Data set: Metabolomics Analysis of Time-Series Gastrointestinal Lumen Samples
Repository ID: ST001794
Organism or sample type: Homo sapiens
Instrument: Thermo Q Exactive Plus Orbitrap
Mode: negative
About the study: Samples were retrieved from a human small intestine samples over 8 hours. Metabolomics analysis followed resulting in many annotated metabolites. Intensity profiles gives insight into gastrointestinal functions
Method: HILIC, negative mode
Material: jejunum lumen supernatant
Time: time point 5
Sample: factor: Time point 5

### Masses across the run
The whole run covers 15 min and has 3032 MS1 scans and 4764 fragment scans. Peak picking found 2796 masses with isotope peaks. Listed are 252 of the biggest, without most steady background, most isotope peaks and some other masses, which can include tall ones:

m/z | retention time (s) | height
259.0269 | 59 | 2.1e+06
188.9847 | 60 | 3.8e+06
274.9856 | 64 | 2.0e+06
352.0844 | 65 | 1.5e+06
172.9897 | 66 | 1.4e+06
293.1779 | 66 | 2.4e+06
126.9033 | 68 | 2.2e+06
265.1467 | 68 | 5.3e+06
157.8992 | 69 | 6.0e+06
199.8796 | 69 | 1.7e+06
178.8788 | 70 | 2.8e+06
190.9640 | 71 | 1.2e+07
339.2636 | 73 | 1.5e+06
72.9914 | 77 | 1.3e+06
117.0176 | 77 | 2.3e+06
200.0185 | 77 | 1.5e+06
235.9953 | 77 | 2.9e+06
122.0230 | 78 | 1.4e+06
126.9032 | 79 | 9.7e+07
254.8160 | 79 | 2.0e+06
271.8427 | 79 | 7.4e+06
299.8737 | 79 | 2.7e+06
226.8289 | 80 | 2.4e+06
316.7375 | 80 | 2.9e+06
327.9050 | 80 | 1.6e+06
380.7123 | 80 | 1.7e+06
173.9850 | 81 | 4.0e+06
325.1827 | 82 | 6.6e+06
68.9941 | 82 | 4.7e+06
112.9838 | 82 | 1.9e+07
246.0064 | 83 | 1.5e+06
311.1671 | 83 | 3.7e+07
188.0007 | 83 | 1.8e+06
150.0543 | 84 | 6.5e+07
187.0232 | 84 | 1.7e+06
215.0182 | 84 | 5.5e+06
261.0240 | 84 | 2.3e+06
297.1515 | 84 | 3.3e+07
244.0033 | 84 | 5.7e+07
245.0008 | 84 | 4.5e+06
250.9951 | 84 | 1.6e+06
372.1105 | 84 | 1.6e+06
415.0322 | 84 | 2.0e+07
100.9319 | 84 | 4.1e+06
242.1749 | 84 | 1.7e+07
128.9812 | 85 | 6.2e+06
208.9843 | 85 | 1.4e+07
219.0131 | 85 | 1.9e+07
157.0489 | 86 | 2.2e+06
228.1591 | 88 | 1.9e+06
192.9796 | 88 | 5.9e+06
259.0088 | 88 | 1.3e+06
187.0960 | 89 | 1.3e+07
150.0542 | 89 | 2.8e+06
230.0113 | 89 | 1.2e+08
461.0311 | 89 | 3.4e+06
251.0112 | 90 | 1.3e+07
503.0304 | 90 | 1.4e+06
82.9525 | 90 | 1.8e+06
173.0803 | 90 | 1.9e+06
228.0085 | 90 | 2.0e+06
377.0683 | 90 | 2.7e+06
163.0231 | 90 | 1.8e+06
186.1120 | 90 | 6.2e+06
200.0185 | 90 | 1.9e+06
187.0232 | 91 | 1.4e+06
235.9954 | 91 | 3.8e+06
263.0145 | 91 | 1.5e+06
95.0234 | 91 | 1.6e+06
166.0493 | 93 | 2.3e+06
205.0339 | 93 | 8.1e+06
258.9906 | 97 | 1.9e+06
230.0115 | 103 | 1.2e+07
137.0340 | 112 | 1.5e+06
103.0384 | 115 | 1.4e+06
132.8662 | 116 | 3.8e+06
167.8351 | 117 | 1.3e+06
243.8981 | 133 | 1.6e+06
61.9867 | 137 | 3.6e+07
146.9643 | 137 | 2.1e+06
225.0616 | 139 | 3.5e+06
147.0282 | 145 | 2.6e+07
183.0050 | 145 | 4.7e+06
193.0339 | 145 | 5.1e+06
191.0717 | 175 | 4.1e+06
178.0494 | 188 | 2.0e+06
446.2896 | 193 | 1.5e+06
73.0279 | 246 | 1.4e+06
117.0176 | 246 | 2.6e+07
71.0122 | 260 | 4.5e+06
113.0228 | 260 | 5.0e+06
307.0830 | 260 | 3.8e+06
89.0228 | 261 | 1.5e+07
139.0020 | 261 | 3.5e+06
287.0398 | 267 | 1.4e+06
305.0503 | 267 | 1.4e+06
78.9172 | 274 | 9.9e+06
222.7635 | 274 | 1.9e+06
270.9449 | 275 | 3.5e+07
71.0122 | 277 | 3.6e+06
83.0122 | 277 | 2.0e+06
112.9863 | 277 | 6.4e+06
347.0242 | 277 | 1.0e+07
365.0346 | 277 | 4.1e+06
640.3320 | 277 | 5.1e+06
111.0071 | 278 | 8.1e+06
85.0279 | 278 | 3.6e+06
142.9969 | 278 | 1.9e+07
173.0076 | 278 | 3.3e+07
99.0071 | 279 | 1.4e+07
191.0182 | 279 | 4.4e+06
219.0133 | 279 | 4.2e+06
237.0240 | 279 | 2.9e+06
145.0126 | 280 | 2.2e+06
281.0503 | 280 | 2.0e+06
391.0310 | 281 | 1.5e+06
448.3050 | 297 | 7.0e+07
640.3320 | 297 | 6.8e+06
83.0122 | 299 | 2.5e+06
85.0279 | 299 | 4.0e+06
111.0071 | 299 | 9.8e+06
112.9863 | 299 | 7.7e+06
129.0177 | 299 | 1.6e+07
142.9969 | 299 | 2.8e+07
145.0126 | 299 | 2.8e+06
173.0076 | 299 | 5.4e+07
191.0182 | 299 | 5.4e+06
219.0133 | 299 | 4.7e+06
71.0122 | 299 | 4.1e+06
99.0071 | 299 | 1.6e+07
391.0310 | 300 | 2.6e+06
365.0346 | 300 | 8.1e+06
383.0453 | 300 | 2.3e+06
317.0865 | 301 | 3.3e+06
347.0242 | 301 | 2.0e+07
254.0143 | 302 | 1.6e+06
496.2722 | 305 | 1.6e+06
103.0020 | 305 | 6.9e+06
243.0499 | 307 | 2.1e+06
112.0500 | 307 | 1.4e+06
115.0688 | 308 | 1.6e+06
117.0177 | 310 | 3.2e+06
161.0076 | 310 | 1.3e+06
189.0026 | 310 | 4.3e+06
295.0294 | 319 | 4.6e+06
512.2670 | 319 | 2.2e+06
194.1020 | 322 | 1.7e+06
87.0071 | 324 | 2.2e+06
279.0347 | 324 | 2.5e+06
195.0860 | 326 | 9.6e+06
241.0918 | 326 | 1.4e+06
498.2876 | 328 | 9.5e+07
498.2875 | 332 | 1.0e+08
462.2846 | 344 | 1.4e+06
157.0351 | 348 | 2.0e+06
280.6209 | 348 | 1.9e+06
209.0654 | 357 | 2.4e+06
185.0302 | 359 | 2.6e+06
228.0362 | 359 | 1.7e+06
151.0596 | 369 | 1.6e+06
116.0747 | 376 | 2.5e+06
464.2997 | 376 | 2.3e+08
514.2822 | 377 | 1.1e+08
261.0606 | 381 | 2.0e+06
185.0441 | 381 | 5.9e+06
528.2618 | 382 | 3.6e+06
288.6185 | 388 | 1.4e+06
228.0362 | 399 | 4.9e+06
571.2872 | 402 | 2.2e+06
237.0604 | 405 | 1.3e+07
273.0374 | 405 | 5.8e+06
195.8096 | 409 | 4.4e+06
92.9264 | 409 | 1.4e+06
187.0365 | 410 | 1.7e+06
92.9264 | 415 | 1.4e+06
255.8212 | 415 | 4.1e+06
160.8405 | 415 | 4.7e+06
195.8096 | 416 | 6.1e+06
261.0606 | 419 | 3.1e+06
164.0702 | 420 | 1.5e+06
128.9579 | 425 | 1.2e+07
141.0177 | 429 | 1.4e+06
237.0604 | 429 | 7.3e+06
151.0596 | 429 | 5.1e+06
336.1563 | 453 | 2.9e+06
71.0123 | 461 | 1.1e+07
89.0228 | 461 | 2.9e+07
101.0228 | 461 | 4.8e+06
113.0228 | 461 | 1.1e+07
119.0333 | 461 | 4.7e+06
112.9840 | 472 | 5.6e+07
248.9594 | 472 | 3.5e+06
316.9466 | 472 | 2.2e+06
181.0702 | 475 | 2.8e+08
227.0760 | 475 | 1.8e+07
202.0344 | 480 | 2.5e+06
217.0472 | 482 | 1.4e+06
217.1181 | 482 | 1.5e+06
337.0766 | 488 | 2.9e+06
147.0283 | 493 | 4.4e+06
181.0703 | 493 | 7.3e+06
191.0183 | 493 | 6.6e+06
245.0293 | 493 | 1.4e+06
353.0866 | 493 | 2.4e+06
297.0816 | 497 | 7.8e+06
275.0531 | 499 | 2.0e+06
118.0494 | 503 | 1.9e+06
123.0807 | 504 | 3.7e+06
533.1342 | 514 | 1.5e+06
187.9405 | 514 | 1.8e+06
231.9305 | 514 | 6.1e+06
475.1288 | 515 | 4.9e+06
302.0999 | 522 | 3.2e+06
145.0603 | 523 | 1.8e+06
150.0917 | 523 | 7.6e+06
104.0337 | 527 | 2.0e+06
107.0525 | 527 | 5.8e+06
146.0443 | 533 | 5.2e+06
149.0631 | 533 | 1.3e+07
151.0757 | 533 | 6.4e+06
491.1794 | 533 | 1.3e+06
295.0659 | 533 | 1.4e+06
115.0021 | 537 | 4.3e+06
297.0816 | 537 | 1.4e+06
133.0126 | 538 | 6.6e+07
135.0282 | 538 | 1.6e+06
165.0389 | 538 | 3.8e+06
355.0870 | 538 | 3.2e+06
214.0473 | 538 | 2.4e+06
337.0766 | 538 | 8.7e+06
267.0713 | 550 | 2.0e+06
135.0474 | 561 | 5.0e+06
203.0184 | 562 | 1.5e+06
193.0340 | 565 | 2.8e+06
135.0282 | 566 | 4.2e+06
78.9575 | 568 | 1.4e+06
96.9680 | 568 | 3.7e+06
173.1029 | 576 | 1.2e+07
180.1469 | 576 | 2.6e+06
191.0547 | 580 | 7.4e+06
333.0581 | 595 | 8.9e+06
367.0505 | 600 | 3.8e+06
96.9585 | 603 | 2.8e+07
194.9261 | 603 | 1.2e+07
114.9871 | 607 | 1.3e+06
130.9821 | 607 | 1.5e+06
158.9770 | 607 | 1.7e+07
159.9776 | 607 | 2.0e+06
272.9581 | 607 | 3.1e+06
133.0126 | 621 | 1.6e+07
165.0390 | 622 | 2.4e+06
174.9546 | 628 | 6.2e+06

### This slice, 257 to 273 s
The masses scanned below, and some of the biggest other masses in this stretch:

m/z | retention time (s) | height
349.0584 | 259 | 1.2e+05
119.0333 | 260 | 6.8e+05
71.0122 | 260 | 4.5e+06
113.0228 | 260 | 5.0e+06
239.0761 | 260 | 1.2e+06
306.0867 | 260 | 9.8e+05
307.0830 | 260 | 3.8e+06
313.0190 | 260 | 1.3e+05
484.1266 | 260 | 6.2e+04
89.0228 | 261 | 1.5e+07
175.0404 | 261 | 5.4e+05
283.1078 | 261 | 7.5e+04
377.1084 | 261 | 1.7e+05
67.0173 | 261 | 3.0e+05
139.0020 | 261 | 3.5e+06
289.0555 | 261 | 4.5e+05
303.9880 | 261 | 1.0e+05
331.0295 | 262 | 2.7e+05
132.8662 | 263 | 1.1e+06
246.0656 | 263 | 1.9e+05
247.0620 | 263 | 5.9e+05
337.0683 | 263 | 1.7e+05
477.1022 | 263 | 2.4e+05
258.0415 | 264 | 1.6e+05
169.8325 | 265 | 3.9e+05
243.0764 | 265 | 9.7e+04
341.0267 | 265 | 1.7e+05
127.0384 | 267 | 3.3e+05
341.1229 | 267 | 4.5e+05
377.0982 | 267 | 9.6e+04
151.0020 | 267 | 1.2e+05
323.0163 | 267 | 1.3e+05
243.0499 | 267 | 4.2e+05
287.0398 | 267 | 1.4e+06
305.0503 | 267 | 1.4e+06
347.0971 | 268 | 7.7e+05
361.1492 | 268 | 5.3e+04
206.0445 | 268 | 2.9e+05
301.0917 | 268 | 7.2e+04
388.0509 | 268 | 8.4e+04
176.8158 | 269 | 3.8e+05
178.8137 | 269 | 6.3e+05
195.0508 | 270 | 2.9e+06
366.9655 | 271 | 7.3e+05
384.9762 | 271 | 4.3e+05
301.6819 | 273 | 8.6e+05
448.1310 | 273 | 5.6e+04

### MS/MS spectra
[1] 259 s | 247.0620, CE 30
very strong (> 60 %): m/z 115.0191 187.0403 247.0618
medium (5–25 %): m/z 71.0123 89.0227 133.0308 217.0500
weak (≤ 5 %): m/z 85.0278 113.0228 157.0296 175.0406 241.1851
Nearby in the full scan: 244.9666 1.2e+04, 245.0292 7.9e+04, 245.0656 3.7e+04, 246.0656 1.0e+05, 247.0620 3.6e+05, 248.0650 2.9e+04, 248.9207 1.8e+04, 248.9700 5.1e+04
Candidate ion formulas, none certain: C10H15O5S- 0.46; C13H11O5- 0.21. Precursor loses CH2O to 217.0500, C2H4O2 to 187.0403, C5H8O4 to 115.0191. Small ions: 89.0227 C3H5O3-, 71.0123 C3H3O2-. Often a marker: 89.0227 (lactate); isomers are possible.

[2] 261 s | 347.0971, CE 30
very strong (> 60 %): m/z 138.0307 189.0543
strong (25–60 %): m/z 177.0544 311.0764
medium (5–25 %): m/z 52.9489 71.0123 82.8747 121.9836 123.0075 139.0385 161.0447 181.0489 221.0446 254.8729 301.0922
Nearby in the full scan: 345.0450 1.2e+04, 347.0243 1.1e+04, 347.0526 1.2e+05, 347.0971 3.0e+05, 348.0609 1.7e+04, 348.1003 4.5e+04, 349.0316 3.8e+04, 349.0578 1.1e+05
The ion is C14H19O10-. (p = 0.98). Class: Organooxygen compounds. This scan alone may not settle the call.
Peak assignments:
71.0123 C3H3O2-
139.0385 C7H7O3-
161.0447 C6H9O5- (C8H10O5 lost)
177.0544 C10H9O3- (C4H10O7 lost)
181.0489 C9H9O4- (C5H10O6 lost)
189.0543 C11H9O3-
221.0446 C11H9O5-
301.0922 C13H17O8- (CH2O2 lost)
311.0764 C14H15O8- (2 H2O lost)

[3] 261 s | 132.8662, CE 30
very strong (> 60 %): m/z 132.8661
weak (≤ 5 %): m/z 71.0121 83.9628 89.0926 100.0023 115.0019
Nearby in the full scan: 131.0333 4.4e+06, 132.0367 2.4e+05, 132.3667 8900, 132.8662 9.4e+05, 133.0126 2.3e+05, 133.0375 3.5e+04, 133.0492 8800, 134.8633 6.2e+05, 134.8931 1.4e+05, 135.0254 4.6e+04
Unassigned.

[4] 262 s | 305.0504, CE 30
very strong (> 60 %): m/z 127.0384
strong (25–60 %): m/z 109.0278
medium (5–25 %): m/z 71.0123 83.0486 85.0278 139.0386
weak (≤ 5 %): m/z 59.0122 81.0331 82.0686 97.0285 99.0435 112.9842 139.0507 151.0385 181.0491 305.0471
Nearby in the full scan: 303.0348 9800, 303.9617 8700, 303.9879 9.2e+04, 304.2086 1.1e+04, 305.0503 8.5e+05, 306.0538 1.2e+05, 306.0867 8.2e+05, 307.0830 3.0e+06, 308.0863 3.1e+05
Best ion formula, uncertain: C11H13O10-. This ion alone may not settle the call. (p = 0.73).
Peak assignments:
71.0123 C3H3O2-
81.0331 C5H5O-
83.0486 C5H7O-
85.0278 C4H5O2-
99.0435 C5H7O2-
109.0278 C6H5O2- (C5H8O8 lost)
127.0384 C6H7O3- (C5H6O7 lost)
139.0386 C7H7O3- (C4H6O7 lost)
305.0471 C11H13O10- (precursor)

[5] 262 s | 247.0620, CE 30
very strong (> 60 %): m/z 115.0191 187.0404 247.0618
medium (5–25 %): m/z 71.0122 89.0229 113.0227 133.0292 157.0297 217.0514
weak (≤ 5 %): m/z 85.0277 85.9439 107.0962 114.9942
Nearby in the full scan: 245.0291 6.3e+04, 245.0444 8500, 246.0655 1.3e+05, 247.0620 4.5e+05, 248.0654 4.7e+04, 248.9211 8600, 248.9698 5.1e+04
Candidate ion formulas, none certain: C10H15O5S- 0.52. Top candidate: [M-H]- of C10H16O5S. Assuming C10H15O5S-: fragments: 217.0514 C9H13O4S-, 187.0404 C8H11O3S-, 133.0292 C8H5O2-, 113.0227 C5H5O3-, 89.0229 C3H5O3-, 71.0122 C3H3O2-. Precursor loses CH2O to 217.0514, C2H4O2 to 187.0404, C5H8O4 to 115.0191.

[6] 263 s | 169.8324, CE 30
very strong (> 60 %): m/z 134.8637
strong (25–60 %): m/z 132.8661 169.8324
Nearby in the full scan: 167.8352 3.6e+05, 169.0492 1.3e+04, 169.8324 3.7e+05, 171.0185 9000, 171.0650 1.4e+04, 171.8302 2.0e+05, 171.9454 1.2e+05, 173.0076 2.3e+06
Likely inorganic or metal-containing ion. This scan alone may not settle the call. (p = 0.78)

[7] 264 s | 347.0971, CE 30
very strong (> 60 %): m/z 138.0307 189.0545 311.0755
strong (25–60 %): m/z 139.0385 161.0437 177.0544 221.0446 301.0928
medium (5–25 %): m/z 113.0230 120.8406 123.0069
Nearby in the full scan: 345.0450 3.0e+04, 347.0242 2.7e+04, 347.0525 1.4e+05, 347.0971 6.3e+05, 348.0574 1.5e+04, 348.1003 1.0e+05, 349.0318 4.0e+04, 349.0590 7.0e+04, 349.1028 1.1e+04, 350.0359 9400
The ion is C14H19O10-. (p = 0.98). Class: Organooxygen compounds. This scan alone may not settle the call.
Peak assignments:
113.0230 C5H5O3-
139.0385 C7H7O3-
161.0437 C6H9O5- (C8H10O5 lost)
177.0544 C10H9O3- (C4H10O7 lost)
189.0545 C11H9O3-
221.0446 C11H9O5-
301.0928 C13H17O8- (CH2O2 lost)
311.0755 C14H15O8- (2 H2O lost)

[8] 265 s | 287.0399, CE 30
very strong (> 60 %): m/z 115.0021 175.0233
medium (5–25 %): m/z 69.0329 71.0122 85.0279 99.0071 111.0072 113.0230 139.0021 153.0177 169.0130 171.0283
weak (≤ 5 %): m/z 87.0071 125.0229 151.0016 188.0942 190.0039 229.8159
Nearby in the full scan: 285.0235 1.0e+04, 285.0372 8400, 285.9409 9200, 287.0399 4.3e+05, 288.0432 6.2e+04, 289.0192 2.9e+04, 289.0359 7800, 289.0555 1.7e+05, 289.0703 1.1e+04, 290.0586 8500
Ion C11H11O9-, likely [M-H]- of C11H12O9; structure open. (p = 0.75).
Peak assignments:
69.0329 C4H5O-
71.0122 C3H3O2-
85.0279 C4H5O2-
87.0071 C3H3O3-
99.0071 C4H3O3- (C7H8O6 lost)
111.0072 C5H3O3- (C6H8O6 lost)
113.0230 C5H5O3- (C6H6O6 lost)
115.0021 C4H3O4- (C7H8O5 lost)
125.0229 C6H5O3- (C5H6O6 lost)
153.0177 C7H5O4- (C4H6O5 lost)
169.0130 C7H5O5- (C4H6O4 lost)
171.0283 C7H7O5- (C4H4O4 lost)
175.0233 C6H7O6- (C5H4O3 lost)

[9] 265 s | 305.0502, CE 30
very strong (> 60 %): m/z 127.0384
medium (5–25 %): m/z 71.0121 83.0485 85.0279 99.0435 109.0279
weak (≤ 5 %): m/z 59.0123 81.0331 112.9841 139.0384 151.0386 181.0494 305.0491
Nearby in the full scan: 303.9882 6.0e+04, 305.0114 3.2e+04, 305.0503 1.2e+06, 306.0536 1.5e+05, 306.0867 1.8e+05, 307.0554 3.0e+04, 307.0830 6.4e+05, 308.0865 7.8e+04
Best ion formula, uncertain: C11H13O10-. This ion alone may not settle the call. (p = 0.73).
Peak assignments:
71.0121 C3H3O2-
81.0331 C5H5O-
83.0485 C5H7O-
85.0279 C4H5O2-
99.0435 C5H7O2-
109.0279 C6H5O2- (C5H8O8 lost)
127.0384 C6H7O3- (C5H6O7 lost)
139.0384 C7H7O3- (C4H6O7 lost)
305.0491 C11H13O10- (precursor)

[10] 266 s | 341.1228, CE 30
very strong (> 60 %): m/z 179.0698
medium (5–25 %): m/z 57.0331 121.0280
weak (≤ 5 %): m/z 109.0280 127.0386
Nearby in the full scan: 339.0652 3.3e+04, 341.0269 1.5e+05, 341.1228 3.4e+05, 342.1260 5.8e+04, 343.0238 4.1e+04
Ion C16H21O8-, likely [M-H]- of C16H22O8; structure open. (p = 0.98). Class: Organooxygen compounds.
Peak assignments:
57.0331 C3H5O-
121.0280 C7H5O2-
127.0386 C6H7O3-
179.0698 C10H11O3- (C6H10O5 lost)
Ranked candidates for C16H22O8 [M-H]-:
Myzodendrone, CC(=O)CCc1ccc(O)c(OC2OC(CO)C(O)C(O)C2O)c1: 10%
CC(=O)CCc1ccc(OC2OC(CO)C(O)C(O)C2O)c(O)c1: 6%
not listed: 84%

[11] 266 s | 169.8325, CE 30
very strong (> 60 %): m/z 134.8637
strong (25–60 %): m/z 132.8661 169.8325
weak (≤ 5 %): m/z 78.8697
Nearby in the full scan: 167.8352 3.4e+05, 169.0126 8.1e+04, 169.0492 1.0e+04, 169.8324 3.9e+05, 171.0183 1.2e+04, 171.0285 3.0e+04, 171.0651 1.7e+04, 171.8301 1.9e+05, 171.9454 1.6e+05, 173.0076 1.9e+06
Likely inorganic or metal-containing ion. This scan alone may not settle the call. (p = 0.78)

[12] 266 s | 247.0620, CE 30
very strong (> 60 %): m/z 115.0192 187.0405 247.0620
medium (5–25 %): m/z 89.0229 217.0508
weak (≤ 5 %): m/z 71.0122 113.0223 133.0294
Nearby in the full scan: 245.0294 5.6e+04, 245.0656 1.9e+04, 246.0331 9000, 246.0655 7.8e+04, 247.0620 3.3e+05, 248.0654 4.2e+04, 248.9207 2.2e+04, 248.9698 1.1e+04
Candidate ion formulas, none certain: C10H15O5S- 0.51. Top candidate: [M-H]- of C10H16O5S. Assuming C10H15O5S-: peaks explained: 217.0508 C9H13O4S-, 187.0405 C8H11O3S-, 89.0229 C3H5O3-. Precursor loses CH2O to 217.0508, C2H4O2 to 187.0405, C5H8O4 to 115.0192.

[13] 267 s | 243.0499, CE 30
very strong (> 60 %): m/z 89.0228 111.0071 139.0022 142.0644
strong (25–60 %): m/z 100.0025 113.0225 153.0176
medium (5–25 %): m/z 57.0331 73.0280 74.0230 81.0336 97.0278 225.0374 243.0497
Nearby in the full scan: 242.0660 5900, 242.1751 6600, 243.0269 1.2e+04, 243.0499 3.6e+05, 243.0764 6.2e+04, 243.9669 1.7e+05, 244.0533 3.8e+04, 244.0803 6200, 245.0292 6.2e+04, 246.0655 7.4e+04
Ion C10H11O7-, likely [M-H]- of C10H12O7; structure open. (p = 0.92).
Peak assignments:
57.0331 C3H5O- (C7H6O6 lost)
73.0280 C3H5O2- (C7H6O5 lost)
81.0336 C5H5O- (C5H6O6 lost)
89.0228 C3H5O3- (C7H6O4 lost)
97.0278 C5H5O2- (C5H6O5 lost)
111.0071 C5H3O3- (C5H8O4 lost)
113.0225 C5H5O3- (C5H6O4 lost)
153.0176 C7H5O4- (C3H6O3 lost)
225.0374 C10H9O6- (H2O lost)
243.0497 C10H11O7- (precursor)

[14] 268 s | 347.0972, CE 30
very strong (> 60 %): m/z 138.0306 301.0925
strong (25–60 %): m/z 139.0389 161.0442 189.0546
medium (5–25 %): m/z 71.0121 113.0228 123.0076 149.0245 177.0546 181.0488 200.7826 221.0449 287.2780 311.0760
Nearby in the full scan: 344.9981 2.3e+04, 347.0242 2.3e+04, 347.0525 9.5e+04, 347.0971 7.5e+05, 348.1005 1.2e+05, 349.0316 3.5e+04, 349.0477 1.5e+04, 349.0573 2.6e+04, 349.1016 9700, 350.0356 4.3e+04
The ion is C14H19O10-. (p = 1.00). Class: Organooxygen compounds.
Peak assignments:
71.0121 C3H3O2-
113.0228 C5H5O3-
139.0389 C7H7O3-
149.0245 C8H5O3- (C6H14O7 lost)
161.0442 C6H9O5- (C8H10O5 lost)
177.0546 C10H9O3- (C4H10O7 lost)
181.0488 C9H9O4- (C5H10O6 lost)
189.0546 C11H9O3-
221.0449 C11H9O5-
301.0925 C13H17O8- (CH2O2 lost)
311.0760 C14H15O8- (2 H2O lost)

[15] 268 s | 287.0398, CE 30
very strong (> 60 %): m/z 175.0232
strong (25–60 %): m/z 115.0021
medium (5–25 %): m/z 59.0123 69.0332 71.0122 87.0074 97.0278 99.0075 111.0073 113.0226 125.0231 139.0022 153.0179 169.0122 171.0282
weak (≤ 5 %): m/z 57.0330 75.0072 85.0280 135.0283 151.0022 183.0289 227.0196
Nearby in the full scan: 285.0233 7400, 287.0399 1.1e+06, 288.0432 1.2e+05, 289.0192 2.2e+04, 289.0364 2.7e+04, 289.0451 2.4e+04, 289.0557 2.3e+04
Ion C11H11O9-, likely [M-H]- of C11H12O9; structure open. (p = 0.76).
Peak assignments:
59.0123 C2H3O2-
69.0332 C4H5O-
71.0122 C3H3O2-
87.0074 C3H3O3-
97.0278 C5H5O2- (C6H6O7 lost)
99.0075 C4H3O3- (C7H8O6 lost)
111.0073 C5H3O3- (C6H8O6 lost)
113.0226 C5H5O3- (C6H6O6 lost)
115.0021 C4H3O4- (C7H8O5 lost)
125.0231 C6H5O3- (C5H6O6 lost)
153.0179 C7H5O4- (C4H6O5 lost)
169.0122 C7H5O5- (C4H6O4 lost)
171.0282 C7H7O5- (C4H4O4 lost)
175.0232 C6H7O6- (C5H4O3 lost)

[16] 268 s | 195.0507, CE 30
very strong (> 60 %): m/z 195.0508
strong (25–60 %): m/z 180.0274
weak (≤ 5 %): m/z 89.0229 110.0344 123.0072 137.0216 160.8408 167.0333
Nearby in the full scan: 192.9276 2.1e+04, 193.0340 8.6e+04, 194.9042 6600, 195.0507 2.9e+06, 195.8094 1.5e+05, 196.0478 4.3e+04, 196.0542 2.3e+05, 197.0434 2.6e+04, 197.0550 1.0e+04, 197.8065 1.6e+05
The ion is C7H7N4O3-. (p = 1.00). Class: Imidazopyrimidines.
Peak assignments:
110.0344 C4H4N3O- (C3H3NO2 lost)
195.0508 C7H7N4O3- (precursor)

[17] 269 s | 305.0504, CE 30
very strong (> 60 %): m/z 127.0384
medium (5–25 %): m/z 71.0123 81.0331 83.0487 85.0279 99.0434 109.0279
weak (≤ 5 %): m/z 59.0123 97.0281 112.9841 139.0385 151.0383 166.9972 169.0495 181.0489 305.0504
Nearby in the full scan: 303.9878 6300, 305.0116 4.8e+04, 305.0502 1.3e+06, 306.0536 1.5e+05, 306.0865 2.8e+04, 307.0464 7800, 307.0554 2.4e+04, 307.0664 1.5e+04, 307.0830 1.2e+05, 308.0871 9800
Best ion formula, uncertain: C11H13O10-. This ion alone may not settle the call. (p = 0.73).
Peak assignments:
71.0123 C3H3O2-
81.0331 C5H5O-
83.0487 C5H7O-
85.0279 C4H5O2-
99.0434 C5H7O2-
109.0279 C6H5O2- (C5H8O8 lost)
127.0384 C6H7O3- (C5H6O7 lost)
139.0385 C7H7O3- (C4H6O7 lost)
305.0504 C11H13O10- (precursor)

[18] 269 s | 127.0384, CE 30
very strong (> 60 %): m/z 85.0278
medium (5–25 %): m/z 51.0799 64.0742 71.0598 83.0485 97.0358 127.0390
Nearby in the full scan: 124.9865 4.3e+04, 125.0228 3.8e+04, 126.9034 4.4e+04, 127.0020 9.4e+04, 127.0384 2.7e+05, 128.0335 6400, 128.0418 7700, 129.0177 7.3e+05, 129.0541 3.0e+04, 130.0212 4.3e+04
Appears at about the same time as scan 4, whose fragments include this mass, so it may be a piece formed before the scan. From this scan alone: Candidate ion formulas, none certain: C6H7O3- 0.62. Top candidate: [M-H]- of C6H8O3. Assuming C6H7O3-: peaks explained: 85.0278 C4H5O2-, 83.0485 C5H7O-. Precursor loses C2H2O to 85.0278, CO2 to 83.0485.

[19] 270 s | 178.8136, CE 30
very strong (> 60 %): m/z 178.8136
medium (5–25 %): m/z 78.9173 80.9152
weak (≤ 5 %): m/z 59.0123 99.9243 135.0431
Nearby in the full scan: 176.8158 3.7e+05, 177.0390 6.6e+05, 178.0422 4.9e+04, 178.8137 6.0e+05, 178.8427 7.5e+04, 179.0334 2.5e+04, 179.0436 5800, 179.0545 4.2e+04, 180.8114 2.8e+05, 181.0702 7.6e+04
Likely inorganic or metal-containing ion. (p = 0.80)

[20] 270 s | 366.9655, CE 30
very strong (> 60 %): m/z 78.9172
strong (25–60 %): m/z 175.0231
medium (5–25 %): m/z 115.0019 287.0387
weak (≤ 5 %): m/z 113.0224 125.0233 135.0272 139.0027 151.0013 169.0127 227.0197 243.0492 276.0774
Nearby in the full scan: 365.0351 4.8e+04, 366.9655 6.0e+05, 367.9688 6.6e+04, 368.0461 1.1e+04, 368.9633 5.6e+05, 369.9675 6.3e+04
Candidate ion formulas, none certain: C11H12BrO9- 0.14. Small ions: 115.0019 C4H3O4-.

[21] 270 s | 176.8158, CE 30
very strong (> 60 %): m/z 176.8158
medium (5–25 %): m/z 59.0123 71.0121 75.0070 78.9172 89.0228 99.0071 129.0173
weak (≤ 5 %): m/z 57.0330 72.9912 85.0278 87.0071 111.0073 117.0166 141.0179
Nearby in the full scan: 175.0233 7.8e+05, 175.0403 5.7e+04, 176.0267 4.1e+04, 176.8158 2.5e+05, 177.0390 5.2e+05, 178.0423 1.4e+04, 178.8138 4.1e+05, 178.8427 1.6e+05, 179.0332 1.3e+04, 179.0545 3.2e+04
No annotation. The spectrum may be mixed.

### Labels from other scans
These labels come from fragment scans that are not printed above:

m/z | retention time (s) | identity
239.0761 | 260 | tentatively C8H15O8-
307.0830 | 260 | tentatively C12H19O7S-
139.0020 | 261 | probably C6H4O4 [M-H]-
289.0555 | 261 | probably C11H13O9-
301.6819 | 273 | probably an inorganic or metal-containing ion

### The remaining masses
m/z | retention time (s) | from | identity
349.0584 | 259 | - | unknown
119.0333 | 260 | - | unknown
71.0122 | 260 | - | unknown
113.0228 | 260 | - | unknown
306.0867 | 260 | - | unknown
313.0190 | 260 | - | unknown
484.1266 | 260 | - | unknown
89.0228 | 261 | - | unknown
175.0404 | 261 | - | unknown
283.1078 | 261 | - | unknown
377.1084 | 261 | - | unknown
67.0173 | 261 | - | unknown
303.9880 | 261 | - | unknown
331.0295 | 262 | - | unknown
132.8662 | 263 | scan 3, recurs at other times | unknown (perhaps background, or a peak's tail)
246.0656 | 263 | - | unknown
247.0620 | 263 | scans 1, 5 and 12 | unknown
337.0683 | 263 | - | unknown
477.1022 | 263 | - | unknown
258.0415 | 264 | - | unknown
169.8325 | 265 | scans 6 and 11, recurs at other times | probably an inorganic or metal-containing ion (perhaps background, or a peak's tail)
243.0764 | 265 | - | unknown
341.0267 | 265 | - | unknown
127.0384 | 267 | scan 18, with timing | probably an in-source fragment of the molecule that gives 305.0503 (tentatively C11H13O10-)
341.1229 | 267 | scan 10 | probably C16H22O8 [M-H]-
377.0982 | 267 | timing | probably [M+Cl]- of the molecule that gives 341.1229 (C16H22O8)
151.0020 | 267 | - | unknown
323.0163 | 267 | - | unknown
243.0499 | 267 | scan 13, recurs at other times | probably C10H12O7 [M-H]- (perhaps background, or a peak's tail)
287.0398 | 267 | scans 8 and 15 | probably C11H12O9 [M-H]-
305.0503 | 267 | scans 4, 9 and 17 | tentatively C11H13O10-
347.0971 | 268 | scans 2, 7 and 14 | probably C14H19O10-
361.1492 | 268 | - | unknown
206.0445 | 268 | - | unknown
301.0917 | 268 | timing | probably an in-source fragment of the molecule that gives 347.0971 (C14H19O10-)
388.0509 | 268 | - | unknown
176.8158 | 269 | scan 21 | unknown
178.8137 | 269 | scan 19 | probably an inorganic or metal-containing ion
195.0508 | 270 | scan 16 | C7H7N4O3-
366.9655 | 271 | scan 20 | unknown
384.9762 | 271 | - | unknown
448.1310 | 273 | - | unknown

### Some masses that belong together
- At 267 s, 2 masses probably come from one molecule, C16H22O8: 341.1229 [M-H]- and 377.0982 [M+Cl]-.